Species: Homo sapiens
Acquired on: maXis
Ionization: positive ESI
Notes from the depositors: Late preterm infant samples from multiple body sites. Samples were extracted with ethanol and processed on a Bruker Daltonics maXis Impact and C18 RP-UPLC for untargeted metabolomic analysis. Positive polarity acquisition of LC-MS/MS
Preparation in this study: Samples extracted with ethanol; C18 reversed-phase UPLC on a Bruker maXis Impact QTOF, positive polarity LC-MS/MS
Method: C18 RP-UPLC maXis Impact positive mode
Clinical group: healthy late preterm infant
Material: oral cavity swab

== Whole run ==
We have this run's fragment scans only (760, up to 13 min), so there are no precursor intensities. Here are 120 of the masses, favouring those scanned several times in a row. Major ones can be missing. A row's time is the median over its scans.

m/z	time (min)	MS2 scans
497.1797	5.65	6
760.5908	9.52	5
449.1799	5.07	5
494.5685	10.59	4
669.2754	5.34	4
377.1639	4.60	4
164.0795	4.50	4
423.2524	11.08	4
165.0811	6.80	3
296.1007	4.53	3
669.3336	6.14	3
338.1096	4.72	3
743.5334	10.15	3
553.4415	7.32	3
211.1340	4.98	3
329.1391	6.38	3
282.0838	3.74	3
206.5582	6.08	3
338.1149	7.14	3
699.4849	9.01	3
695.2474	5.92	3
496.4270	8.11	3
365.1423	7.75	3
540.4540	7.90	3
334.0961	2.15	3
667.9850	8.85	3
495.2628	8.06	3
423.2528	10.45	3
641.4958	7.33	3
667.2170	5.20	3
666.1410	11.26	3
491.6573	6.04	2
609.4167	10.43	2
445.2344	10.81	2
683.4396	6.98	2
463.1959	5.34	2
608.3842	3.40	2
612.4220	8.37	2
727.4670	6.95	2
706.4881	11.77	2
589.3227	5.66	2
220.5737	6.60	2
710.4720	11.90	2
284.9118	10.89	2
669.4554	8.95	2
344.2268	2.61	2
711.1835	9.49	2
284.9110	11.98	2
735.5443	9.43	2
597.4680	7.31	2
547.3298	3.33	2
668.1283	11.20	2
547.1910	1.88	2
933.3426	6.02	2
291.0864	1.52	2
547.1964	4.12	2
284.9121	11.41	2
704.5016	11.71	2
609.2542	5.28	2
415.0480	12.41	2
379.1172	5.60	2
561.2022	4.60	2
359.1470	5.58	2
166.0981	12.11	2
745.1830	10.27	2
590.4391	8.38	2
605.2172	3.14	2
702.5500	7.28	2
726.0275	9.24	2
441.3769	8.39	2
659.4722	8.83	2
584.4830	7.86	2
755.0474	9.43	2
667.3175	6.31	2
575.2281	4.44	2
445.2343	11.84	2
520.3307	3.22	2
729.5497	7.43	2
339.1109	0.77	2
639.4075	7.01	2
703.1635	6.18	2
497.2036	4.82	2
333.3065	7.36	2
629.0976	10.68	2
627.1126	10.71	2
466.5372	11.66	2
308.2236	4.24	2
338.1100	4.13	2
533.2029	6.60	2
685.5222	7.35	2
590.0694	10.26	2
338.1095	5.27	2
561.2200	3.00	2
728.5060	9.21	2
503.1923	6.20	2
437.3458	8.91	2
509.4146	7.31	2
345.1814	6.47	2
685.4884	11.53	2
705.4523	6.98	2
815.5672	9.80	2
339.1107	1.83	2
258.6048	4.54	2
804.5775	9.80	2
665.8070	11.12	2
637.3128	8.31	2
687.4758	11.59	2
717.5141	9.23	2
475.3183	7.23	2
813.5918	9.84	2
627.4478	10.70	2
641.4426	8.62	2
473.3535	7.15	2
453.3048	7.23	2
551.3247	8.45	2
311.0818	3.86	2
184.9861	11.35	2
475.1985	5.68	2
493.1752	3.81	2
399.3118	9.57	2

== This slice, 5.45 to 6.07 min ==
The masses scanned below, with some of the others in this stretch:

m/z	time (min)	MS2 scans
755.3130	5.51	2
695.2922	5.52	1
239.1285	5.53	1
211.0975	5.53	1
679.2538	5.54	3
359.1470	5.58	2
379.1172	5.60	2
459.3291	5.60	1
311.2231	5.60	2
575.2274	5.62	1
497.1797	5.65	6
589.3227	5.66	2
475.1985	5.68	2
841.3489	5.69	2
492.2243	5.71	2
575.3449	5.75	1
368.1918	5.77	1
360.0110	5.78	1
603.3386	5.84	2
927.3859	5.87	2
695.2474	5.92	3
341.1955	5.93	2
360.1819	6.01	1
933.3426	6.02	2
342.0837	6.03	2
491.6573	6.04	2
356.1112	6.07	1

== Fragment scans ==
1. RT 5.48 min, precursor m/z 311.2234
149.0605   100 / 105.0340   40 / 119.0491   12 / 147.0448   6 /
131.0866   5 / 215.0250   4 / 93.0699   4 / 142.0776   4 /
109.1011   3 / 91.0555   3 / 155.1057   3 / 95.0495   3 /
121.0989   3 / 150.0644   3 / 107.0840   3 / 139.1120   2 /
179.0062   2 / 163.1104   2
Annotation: The ion is C18H31O4+. A better scan would help confirm this. (p = 0.92)

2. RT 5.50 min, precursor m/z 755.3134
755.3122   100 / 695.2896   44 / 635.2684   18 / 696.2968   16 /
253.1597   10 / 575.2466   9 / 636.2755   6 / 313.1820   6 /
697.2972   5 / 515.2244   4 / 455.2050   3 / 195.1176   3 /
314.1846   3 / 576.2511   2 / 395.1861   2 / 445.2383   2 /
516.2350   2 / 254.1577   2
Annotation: Tentative composition C34H52NaO17+. (p = 0.67)

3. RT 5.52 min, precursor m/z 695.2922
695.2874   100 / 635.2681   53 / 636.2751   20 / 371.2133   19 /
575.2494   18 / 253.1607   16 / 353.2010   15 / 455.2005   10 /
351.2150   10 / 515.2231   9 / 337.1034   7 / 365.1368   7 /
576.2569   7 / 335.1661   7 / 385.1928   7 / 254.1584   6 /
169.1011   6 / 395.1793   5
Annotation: Tentative composition C32H48NaO15+. (p = 0.58)

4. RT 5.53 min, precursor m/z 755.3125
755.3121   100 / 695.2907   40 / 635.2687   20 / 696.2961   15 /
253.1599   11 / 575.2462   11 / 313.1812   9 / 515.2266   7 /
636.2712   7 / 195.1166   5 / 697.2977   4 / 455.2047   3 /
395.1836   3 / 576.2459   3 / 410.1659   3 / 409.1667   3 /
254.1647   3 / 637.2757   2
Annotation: Tentative composition C34H52NaO17+. (p = 0.67)

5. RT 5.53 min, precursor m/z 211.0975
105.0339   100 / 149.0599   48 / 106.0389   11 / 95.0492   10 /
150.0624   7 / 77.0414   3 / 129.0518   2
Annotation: [M+H]+ of C11H14O4, probably 2-(2-Hydroxyethoxy)ethyl benzoate, O=C(OCCOCCO)c1ccccc1. (p = 0.75). Likely class: Benzene and substituted derivatives.
Chance of each structure for C11H14O4 [M+H]+:
- 2-(2-Hydroxyethoxy)ethyl benzoate, O=C(OCCOCCO)c1ccccc1, p=0.75
- other, p=0.25

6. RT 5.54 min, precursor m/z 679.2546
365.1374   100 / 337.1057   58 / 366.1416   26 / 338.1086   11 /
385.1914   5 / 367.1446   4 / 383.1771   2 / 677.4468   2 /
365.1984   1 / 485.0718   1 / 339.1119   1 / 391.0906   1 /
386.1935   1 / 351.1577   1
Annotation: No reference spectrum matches. Tentative formulas, best first: C40H39O10+ 0.31.

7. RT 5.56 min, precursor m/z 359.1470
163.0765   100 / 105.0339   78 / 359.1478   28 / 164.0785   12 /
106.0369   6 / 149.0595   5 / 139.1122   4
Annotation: Tentative composition C18H24NaO6+. (p = 0.66)

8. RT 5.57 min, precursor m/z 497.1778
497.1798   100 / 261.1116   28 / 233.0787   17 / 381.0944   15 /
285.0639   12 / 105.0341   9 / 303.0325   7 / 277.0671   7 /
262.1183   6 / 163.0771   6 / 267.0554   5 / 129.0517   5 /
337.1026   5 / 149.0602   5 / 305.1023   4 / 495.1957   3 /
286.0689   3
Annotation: C25H30NaO9+; most likely C25H30O9 as [M+Na]+. No structure assigned. (p = 0.87) Likely class: Benzene and substituted derivatives. A better scan would help confirm this.

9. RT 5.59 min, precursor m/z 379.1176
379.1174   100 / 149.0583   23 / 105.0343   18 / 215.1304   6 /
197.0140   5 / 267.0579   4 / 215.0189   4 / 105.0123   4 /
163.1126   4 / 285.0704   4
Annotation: Tentative composition C20H20NaO6+. A better scan would help confirm this. (p = 0.72)

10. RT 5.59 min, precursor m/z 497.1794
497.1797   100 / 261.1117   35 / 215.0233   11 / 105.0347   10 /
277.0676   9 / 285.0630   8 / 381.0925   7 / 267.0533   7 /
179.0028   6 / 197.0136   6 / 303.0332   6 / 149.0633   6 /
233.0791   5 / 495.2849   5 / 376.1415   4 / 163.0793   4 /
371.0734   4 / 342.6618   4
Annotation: C25H30NaO9+; most likely C25H30O9 as [M+Na]+. No structure assigned. (p = 0.87) Likely class: Benzene and substituted derivatives. A better scan would help confirm this.

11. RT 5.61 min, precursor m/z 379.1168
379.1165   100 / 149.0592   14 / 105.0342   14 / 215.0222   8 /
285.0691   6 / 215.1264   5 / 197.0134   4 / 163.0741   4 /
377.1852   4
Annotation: C20H20NaO6+; most likely C20H20O6 as [M+Na]+. No structure assigned. (p = 0.80). Likely class: Benzene and substituted derivatives.
Chance of each structure for C20H20O6 [M+Na]+:
- O=C(CCCC(=O)Oc1ccccc1)OCCOC(=O)c1ccccc1 (in silico), p=0.10
- other, p=0.90

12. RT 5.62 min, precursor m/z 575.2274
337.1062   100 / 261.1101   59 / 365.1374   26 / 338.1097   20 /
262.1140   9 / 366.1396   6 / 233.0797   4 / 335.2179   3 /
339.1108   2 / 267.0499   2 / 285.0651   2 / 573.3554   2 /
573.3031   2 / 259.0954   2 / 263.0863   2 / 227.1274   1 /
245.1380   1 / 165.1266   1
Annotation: Tentative composition C31H36NaO9+. (p = 0.60)

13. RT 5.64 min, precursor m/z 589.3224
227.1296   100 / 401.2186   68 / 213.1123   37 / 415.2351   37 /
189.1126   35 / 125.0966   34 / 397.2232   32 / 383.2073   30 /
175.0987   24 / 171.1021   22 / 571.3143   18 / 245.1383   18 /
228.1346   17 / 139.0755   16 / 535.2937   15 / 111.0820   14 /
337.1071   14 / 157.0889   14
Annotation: Tentative composition C29H49O12+.

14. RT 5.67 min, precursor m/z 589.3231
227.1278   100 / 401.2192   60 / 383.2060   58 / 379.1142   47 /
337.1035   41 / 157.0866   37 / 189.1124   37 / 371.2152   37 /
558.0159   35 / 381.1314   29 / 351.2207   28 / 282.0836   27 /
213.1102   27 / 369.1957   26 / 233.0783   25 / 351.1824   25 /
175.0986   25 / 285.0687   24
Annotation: Tentative composition C29H49O12+.

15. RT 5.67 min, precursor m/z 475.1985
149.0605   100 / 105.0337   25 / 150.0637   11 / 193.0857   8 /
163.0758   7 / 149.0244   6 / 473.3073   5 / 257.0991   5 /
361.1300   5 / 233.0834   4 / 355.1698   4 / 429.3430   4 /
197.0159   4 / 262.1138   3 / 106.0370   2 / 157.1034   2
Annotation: Appears at about the same time as scan 8, and the two masses fit one molecule, C25H30O9, as [M+Na]+ there and [M+H]+ here. That would make the ion C25H31O9+.

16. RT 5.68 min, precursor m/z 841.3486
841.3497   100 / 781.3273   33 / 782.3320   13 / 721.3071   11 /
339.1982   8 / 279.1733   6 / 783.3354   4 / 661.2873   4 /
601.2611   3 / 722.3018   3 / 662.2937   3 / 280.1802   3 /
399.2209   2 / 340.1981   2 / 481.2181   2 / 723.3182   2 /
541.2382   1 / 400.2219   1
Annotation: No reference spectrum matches. Formula: undetermined. Precursor loses C2H4O2 to 781.3273, C6H12O6 to 661.2873.

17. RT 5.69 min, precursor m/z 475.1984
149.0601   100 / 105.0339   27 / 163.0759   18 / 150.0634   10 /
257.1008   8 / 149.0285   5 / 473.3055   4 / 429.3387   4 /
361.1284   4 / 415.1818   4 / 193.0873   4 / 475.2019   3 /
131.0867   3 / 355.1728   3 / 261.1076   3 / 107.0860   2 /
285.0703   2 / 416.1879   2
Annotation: Comes out with scan 8, and together they fit one molecule, C25H30O9, as [M+Na]+ there and [M+H]+ here. So this ion is probably C25H31O9+.

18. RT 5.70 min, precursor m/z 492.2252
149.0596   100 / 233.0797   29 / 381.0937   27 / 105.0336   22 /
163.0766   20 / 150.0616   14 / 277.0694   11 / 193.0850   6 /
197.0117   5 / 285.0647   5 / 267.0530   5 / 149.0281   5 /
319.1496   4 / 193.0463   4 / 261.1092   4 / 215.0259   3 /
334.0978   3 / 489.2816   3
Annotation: Comes out with scan 8, and together they fit one molecule, C25H30O9, as [M+Na]+ there and [M+NH4]+ here. That would make the ion C25H34NO9+.

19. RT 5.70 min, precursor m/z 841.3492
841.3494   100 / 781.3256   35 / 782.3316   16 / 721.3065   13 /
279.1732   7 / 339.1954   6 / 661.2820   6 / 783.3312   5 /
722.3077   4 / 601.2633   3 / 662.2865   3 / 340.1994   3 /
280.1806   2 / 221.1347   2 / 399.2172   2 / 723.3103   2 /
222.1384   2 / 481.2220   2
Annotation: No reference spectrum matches. Formula: undetermined. Precursor loses C2H4O2 to 781.3256, C6H12O6 to 661.2820.

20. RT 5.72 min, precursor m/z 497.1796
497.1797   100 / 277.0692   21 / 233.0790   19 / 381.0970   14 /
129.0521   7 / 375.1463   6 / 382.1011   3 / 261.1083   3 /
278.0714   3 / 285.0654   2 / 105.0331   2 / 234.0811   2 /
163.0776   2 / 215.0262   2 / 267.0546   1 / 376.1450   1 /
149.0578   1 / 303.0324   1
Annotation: C25H30NaO9+; most likely C25H30O9 as [M+Na]+. No structure assigned. (p = 0.89) Likely class: Benzene and substituted derivatives.

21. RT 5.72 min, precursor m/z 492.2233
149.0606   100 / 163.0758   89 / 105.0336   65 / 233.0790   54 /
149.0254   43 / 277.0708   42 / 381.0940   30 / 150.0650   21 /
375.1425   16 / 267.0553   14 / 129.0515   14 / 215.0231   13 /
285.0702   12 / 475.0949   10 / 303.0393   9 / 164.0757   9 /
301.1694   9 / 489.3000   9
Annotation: Comes out with scan 8, and together they fit one molecule, C25H30O9, as [M+Na]+ there and [M+NH4]+ here. So this ion is probably C25H34NO9+.

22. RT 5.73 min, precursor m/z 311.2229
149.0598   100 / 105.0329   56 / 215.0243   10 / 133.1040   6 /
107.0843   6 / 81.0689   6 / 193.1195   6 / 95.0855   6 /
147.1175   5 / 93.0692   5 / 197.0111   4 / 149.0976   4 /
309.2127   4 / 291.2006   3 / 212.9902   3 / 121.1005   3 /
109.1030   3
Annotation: C18H31O4+; most likely C18H30O4 as [M+H]+. No structure assigned. (p = 0.76)

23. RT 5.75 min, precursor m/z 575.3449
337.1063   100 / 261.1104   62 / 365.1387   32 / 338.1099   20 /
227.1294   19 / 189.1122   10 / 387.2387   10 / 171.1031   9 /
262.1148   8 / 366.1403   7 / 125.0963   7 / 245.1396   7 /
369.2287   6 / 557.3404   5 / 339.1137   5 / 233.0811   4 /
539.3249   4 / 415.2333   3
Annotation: Tentative composition C29H51O11+. A better scan would help confirm this. Some main peaks are unassigned, so the spectrum may be mixed.

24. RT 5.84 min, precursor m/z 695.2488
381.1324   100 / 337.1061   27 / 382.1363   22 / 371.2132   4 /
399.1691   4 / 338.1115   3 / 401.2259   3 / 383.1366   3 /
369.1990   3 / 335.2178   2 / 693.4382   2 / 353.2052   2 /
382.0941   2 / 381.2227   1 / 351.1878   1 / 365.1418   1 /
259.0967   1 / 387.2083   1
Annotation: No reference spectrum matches. Tentative formulas, best first: C28H43N2O18+ 0.10.

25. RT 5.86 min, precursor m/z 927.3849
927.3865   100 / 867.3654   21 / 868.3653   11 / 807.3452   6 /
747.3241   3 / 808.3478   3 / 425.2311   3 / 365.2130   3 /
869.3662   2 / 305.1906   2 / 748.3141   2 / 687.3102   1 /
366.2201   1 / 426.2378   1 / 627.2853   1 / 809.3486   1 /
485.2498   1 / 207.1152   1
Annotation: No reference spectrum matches. Formula: undetermined. Precursor loses C2H4O2 to 867.3654, C6H12O6 to 747.3241.

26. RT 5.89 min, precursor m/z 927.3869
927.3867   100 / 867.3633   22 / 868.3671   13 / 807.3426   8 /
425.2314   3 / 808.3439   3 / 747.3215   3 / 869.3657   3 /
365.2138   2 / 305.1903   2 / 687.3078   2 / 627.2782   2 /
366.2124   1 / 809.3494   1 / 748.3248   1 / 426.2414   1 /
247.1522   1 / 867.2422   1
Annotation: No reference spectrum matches. Formula: undetermined. Precursor loses C2H4O2 to 867.3633, C6H12O6 to 747.3215.

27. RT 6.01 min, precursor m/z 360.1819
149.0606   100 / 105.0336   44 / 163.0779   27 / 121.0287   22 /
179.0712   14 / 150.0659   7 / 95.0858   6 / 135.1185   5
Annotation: Tentative composition C20H26NO5+. (p = 0.53)

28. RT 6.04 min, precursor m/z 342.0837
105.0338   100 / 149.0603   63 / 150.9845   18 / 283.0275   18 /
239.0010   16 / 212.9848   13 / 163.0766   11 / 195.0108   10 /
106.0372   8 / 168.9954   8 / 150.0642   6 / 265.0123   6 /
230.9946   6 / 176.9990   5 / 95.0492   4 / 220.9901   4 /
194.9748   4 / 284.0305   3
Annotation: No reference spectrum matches. Tentative formulas, best first: C13H17N3O6P+ 0.09.

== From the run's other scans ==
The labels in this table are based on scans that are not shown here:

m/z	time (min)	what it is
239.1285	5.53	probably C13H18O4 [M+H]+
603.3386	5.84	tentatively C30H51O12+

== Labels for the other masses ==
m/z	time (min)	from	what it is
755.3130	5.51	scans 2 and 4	tentatively C34H52NaO17+
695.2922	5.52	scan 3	tentatively C32H48NaO15+
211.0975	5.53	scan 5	likely 2-(2-Hydroxyethoxy)ethyl benzoate, C11H14O4 [M+H]+, usually a lab contaminant
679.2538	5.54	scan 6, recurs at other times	no label (perhaps background, or a peak's tail)
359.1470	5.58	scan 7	tentatively C18H24NaO6+
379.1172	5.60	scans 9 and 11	probably C20H20O6 [M+Na]+
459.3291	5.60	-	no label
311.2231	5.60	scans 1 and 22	probably C18H30O4 [M+H]+
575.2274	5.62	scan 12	tentatively C31H36NaO9+
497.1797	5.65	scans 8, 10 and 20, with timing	probably [M+Na]+ of the molecule that gives 475.1985 (C25H30O9)
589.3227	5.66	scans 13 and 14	tentatively C29H49O12+
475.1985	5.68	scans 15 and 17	probably C25H30O9 [M+H]+
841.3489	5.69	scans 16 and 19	no label
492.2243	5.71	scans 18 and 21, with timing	probably [M+NH4]+ of the molecule that gives 475.1985 (C25H30O9)
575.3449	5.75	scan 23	tentatively C29H51O11+ (the spectrum may be mixed)
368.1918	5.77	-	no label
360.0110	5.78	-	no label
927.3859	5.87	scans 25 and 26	no label
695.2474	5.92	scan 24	no label
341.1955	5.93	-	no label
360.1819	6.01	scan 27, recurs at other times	tentatively C20H26NO5+ (perhaps background, or a peak's tail)
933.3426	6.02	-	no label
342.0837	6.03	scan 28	no label
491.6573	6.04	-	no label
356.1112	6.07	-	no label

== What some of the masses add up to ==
- At 5.68 min, 3 masses probably come from one molecule, C25H30O9: 475.1985 [M+H]+, 497.1797 [M+Na]+ and 492.2243 [M+NH4]+.